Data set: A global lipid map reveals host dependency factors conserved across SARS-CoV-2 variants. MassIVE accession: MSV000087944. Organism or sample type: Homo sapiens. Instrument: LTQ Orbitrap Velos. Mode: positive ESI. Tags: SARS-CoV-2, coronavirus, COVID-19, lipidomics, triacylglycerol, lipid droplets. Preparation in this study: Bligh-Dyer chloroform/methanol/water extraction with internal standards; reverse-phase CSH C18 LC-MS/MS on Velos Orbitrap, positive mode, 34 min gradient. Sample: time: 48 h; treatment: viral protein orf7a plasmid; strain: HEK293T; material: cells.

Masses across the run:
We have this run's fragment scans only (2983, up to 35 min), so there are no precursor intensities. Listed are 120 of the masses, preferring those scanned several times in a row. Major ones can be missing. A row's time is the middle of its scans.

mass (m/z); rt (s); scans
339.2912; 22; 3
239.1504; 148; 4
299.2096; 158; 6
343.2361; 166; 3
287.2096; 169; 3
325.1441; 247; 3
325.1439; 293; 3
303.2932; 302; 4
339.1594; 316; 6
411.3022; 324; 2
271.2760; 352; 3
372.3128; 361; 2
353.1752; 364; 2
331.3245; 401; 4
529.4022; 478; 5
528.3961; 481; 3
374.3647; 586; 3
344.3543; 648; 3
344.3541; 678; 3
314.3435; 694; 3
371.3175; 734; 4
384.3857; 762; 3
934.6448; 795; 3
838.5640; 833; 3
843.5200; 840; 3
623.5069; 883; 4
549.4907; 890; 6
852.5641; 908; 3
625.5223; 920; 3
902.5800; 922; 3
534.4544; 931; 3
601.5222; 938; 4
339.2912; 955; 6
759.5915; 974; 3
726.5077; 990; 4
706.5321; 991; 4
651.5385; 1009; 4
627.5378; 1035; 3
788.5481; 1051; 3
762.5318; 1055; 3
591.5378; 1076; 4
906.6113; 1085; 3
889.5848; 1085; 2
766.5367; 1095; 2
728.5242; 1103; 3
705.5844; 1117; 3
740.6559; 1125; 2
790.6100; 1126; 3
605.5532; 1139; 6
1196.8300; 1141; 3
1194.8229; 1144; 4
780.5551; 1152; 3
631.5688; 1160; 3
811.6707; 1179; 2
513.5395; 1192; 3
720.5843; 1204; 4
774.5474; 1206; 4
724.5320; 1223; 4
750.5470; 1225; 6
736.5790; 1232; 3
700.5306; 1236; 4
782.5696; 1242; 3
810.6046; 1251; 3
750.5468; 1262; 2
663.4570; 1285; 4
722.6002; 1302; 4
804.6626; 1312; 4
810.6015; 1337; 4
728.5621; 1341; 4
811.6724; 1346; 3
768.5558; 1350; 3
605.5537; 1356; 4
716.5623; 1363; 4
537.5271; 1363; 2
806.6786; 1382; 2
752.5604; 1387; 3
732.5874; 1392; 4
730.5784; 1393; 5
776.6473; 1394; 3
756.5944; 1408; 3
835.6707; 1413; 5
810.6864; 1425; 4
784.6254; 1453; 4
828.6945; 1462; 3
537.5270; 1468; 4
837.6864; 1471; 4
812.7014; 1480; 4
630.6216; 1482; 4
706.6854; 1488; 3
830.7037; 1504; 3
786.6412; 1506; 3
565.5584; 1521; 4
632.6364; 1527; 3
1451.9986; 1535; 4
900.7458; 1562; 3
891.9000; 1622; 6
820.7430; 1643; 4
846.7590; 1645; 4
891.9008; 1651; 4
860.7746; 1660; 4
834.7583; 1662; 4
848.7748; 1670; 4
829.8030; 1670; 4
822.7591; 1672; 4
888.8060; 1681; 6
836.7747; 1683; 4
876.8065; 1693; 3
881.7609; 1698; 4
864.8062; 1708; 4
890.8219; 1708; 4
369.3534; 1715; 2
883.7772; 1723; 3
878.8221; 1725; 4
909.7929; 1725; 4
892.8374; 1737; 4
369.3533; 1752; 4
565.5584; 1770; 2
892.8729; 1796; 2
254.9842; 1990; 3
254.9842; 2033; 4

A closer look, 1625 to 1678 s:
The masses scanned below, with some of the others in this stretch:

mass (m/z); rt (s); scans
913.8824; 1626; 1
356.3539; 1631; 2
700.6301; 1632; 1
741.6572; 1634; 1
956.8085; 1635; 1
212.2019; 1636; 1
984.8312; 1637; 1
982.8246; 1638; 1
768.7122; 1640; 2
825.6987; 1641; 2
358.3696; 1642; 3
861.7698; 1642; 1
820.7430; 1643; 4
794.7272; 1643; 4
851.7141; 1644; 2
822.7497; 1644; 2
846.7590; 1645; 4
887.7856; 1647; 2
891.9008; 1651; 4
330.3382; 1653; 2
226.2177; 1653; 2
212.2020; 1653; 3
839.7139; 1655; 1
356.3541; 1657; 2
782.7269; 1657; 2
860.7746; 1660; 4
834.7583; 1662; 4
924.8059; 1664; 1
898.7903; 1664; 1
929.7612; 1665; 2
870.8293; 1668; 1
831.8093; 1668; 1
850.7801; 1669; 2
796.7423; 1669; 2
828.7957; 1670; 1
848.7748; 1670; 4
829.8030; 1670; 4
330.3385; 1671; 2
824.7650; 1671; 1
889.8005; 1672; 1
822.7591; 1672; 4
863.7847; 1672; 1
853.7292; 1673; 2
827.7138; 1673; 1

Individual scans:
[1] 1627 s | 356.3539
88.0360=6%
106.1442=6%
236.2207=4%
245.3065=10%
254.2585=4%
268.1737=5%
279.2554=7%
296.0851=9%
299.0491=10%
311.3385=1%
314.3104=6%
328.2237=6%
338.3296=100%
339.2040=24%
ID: Best ion formula, uncertain: C22H46NO2+. Some main peaks are unassigned, so the spectrum may be mixed.

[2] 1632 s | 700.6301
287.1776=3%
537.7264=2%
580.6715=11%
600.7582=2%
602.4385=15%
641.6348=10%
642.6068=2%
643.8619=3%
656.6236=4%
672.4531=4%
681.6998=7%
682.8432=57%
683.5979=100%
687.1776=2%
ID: Best ion formula, uncertain: C42H86NO4S+. A better scan would help confirm this.

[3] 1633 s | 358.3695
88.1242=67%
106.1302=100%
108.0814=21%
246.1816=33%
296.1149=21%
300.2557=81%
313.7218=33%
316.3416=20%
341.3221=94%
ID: Best ion formula, uncertain: C22H48NO2+.

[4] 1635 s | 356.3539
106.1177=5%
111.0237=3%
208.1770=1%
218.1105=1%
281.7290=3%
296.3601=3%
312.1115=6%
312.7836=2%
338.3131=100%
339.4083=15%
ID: Best ion formula, uncertain: C22H46NO2+. Some main peaks are unassigned, so the spectrum may be mixed.

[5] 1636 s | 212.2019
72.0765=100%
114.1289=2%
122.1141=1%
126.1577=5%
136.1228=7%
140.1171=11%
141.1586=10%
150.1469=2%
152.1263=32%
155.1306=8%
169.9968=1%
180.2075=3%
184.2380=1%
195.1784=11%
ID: Best ion formula, uncertain: C13H26NO+. Some main peaks are unassigned, so the spectrum may be mixed.

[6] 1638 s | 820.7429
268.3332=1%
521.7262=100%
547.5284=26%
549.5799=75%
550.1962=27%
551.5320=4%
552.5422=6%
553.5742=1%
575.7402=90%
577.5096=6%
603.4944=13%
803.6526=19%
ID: Best ion formula, uncertain: C51H98NO6+.

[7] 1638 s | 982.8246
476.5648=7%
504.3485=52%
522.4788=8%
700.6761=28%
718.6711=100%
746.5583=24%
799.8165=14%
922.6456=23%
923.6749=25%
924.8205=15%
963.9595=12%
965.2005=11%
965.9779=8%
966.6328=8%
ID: Best ion formula, uncertain: C58H113NO8P+. Another ion of the same compound would help confirm this.

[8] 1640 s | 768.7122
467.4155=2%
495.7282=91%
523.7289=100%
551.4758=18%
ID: Best ion formula, uncertain: C47H94NO6+. A better scan would help confirm this. Some main peaks are unassigned, so the spectrum may be mixed.

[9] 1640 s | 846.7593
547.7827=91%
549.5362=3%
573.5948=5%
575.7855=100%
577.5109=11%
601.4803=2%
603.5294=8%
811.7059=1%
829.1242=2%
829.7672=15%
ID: Best ion formula, uncertain: C53H100NO6+. Some main peaks are unassigned, so the spectrum may be mixed.

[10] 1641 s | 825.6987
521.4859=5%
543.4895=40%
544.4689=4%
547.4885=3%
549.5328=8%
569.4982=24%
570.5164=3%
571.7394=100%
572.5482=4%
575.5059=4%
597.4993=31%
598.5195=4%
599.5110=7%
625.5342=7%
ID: Composition C51H94NaO6+; not identified further. A better scan would help confirm this. Some main peaks are unassigned, so the spectrum may be mixed.

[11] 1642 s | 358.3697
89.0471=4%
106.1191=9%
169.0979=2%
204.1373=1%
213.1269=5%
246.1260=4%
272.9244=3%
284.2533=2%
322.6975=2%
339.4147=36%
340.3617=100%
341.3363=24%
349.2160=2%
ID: Composition C22H48NO2+; not identified further.

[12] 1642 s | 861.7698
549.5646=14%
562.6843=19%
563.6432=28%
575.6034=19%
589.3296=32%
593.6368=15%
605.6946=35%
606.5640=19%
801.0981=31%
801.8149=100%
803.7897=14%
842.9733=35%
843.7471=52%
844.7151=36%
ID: Best ion formula, uncertain: C53H101N2O6+. Another ion of the same compound would help confirm this.

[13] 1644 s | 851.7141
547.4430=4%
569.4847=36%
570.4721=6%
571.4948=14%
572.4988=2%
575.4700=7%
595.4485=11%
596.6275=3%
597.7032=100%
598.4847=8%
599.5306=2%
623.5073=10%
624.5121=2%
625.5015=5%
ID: Composition C53H96NaO6+; not identified further. A better scan would help confirm this. Some main peaks are unassigned, so the spectrum may be mixed.

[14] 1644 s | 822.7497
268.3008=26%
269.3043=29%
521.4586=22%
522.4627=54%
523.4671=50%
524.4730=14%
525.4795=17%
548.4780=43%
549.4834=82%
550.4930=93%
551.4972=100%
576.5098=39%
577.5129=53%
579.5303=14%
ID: Composition C51H98NO6+; not identified further. The selected precursor is its M+2 isotope peak.

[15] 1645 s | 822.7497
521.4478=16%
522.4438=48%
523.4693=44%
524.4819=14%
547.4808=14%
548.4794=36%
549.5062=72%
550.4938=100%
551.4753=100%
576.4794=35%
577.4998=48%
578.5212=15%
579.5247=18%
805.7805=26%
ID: Best ion formula, uncertain: C51H98NO6+. The selected precursor is its M+2 isotope peak.

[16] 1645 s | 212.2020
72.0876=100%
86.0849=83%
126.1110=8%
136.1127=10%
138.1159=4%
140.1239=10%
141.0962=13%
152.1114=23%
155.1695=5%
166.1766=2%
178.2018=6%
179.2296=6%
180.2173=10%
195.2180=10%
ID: Best ion formula, uncertain: C13H26NO+. Some main peaks are unassigned, so the spectrum may be mixed.

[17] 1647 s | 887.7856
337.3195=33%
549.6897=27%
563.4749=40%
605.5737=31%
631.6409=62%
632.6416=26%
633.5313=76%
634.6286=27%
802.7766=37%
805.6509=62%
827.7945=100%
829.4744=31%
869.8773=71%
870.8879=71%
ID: Best ion formula, uncertain: C55H103N2O6+. Another ion of the same compound would help confirm this.

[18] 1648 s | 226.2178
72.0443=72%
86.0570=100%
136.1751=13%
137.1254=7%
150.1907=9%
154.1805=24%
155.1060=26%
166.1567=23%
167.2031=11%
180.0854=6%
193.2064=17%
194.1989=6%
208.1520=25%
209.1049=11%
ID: Best ion formula, uncertain: C14H28NO+. A better scan would help confirm this. Some main peaks are unassigned, so the spectrum may be mixed.

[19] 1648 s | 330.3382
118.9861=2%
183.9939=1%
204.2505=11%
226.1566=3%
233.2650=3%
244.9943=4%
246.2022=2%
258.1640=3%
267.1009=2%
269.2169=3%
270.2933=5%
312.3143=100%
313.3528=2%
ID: Best ion formula, uncertain: C20H44NO2+. Some main peaks are unassigned, so the spectrum may be mixed.

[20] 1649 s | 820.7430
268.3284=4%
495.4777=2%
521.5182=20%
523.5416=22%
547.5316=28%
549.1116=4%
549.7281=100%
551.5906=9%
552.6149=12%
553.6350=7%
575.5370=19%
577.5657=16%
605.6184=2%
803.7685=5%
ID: Best ion formula, uncertain: C51H98NO6+.

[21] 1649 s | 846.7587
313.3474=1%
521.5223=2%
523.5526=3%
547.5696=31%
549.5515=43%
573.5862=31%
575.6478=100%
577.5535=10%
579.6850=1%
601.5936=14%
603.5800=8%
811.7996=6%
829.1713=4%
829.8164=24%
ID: Best ion formula, uncertain: C53H100NO6+.

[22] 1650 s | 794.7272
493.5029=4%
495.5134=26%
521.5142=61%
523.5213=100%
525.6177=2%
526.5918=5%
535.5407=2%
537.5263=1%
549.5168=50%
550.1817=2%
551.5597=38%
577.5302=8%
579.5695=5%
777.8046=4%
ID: Best ion formula, uncertain: C49H96NO6+.

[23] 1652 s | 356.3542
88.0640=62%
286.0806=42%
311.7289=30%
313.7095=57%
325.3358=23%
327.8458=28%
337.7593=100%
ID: Best ion formula, uncertain: C22H46NO2+. Some main peaks are unassigned, so the spectrum may be mixed.

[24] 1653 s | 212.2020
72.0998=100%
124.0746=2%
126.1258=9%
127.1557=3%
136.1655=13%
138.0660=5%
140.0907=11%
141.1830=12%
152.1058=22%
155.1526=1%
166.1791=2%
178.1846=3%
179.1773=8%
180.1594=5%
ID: Best ion formula, uncertain: C13H26NO+. Some main peaks are unassigned, so the spectrum may be mixed.

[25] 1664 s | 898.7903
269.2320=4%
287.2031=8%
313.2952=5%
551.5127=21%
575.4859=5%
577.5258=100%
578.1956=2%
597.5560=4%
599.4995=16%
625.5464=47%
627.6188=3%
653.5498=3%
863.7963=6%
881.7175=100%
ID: Composition C57H104NO6+; not identified further. Estimated probability 1.00. Class: Glycerolipids.

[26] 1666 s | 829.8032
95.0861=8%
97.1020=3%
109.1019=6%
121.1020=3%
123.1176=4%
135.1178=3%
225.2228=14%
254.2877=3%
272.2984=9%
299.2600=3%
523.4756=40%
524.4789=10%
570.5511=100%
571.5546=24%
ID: Low-mass fragments fit 109.1019 C8H13+, 95.0861 C7H11+.

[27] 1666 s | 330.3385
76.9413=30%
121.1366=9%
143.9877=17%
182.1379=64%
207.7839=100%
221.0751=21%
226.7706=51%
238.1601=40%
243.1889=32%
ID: Best ion formula, uncertain: C20H44NO2+. Some main peaks are unassigned, so the spectrum may be mixed.

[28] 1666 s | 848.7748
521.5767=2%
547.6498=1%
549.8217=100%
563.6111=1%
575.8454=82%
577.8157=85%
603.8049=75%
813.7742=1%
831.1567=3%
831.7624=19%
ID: Best ion formula, uncertain: C53H102NO6+. Some main peaks are unassigned, so the spectrum may be mixed.

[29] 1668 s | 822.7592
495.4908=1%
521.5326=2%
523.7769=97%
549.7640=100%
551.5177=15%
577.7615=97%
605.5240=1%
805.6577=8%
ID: Best ion formula, uncertain: C51H100NO6+. A better scan would help confirm this. Some main peaks are unassigned, so the spectrum may be mixed.

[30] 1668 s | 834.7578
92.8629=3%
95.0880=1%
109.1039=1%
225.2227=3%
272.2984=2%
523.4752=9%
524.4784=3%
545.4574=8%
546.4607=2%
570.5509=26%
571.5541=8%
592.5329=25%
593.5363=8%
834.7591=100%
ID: Best ion formula, uncertain: C52H100NO6+. A better scan would help confirm this. Estimated probability 0.77.

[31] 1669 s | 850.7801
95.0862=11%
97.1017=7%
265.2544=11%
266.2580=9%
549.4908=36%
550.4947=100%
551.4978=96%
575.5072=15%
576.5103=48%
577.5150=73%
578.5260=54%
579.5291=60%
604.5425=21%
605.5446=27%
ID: Best ion formula, uncertain: C53H102NO6+. The selected precursor is its M+2 isotope peak.

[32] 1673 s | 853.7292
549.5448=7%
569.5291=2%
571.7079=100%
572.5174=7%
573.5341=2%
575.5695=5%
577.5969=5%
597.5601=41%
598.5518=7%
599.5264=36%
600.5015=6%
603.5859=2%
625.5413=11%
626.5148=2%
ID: Composition C53H98NaO6+; not identified further. A better scan would help confirm this.

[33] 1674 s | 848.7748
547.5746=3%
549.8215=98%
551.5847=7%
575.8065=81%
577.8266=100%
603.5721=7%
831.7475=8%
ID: Best ion formula, uncertain: C53H102NO6+. Some main peaks are unassigned, so the spectrum may be mixed.

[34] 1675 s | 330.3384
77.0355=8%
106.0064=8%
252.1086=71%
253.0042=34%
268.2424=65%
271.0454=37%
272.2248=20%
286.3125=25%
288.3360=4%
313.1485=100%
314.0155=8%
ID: Best ion formula, uncertain: C20H44NO2+. Some main peaks are unassigned, so the spectrum may be mixed.

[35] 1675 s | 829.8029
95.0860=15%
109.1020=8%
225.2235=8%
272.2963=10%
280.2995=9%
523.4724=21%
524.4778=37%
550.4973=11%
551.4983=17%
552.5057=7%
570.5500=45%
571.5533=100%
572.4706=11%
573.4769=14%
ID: Low-mass fragments fit 109.1020 C8H13+, 95.0860 C7H11+.

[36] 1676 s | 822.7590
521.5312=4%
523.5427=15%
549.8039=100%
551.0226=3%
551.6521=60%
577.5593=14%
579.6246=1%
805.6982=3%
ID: Best ion formula, uncertain: C51H100NO6+. Some main peaks are unassigned, so the spectrum may be mixed.

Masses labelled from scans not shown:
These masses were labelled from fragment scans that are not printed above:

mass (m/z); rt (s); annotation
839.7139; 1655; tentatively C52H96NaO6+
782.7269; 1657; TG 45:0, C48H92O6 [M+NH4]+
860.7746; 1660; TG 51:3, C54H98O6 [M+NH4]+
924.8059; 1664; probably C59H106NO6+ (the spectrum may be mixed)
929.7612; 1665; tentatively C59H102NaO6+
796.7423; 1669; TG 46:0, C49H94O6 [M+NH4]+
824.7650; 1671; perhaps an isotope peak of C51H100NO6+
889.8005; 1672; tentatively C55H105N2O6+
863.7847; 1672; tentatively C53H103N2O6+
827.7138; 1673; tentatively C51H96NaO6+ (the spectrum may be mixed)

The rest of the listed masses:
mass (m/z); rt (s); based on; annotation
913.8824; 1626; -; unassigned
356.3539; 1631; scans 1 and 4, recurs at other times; tentatively C22H46NO2+ (the spectrum may be mixed) (perhaps background, or a peak's tail)
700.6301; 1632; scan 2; tentatively C42H86NO4S+
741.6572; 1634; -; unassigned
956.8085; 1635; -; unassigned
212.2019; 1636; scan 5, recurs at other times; tentatively C13H26NO+ (the spectrum may be mixed) (perhaps background, or a peak's tail)
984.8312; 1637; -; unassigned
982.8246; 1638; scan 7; tentatively C58H113NO8P+
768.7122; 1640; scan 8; tentatively C47H94NO6+ (the spectrum may be mixed)
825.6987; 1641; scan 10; probably C51H94NaO6+ (the spectrum may be mixed)
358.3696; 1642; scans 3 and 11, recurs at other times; tentatively C22H48NO2+ (perhaps background, or a peak's tail)
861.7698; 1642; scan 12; tentatively C53H101N2O6+
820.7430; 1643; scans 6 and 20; tentatively C51H98NO6+
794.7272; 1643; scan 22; tentatively C49H96NO6+
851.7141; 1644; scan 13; probably C53H96NaO6+ (the spectrum may be mixed)
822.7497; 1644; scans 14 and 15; perhaps an isotope peak of C51H98NO6+
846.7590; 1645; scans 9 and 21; tentatively C53H100NO6+ (the spectrum may be mixed)
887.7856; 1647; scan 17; tentatively C55H103N2O6+
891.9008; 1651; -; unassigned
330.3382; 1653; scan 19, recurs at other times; tentatively C20H44NO2+ (the spectrum may be mixed) (perhaps background, or a peak's tail)
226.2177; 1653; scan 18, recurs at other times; tentatively C14H28NO+ (the spectrum may be mixed) (perhaps background, or a peak's tail)
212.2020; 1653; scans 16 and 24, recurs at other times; tentatively C13H26NO+ (the spectrum may be mixed) (perhaps background, or a peak's tail)
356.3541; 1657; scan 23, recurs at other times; tentatively C22H46NO2+ (the spectrum may be mixed) (perhaps background, or a peak's tail)
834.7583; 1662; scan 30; tentatively C52H100NO6+
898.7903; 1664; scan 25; C57H104NO6+
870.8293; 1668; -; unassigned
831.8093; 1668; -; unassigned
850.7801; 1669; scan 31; perhaps an isotope peak of C53H102NO6+
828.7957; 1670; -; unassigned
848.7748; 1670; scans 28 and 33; tentatively C53H102NO6+ (the spectrum may be mixed)
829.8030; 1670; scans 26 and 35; unassigned
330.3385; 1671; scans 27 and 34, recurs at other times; tentatively C20H44NO2+ (the spectrum may be mixed) (perhaps background, or a peak's tail)
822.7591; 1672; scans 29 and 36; tentatively C51H100NO6+ (the spectrum may be mixed)
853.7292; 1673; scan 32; probably C53H98NaO6+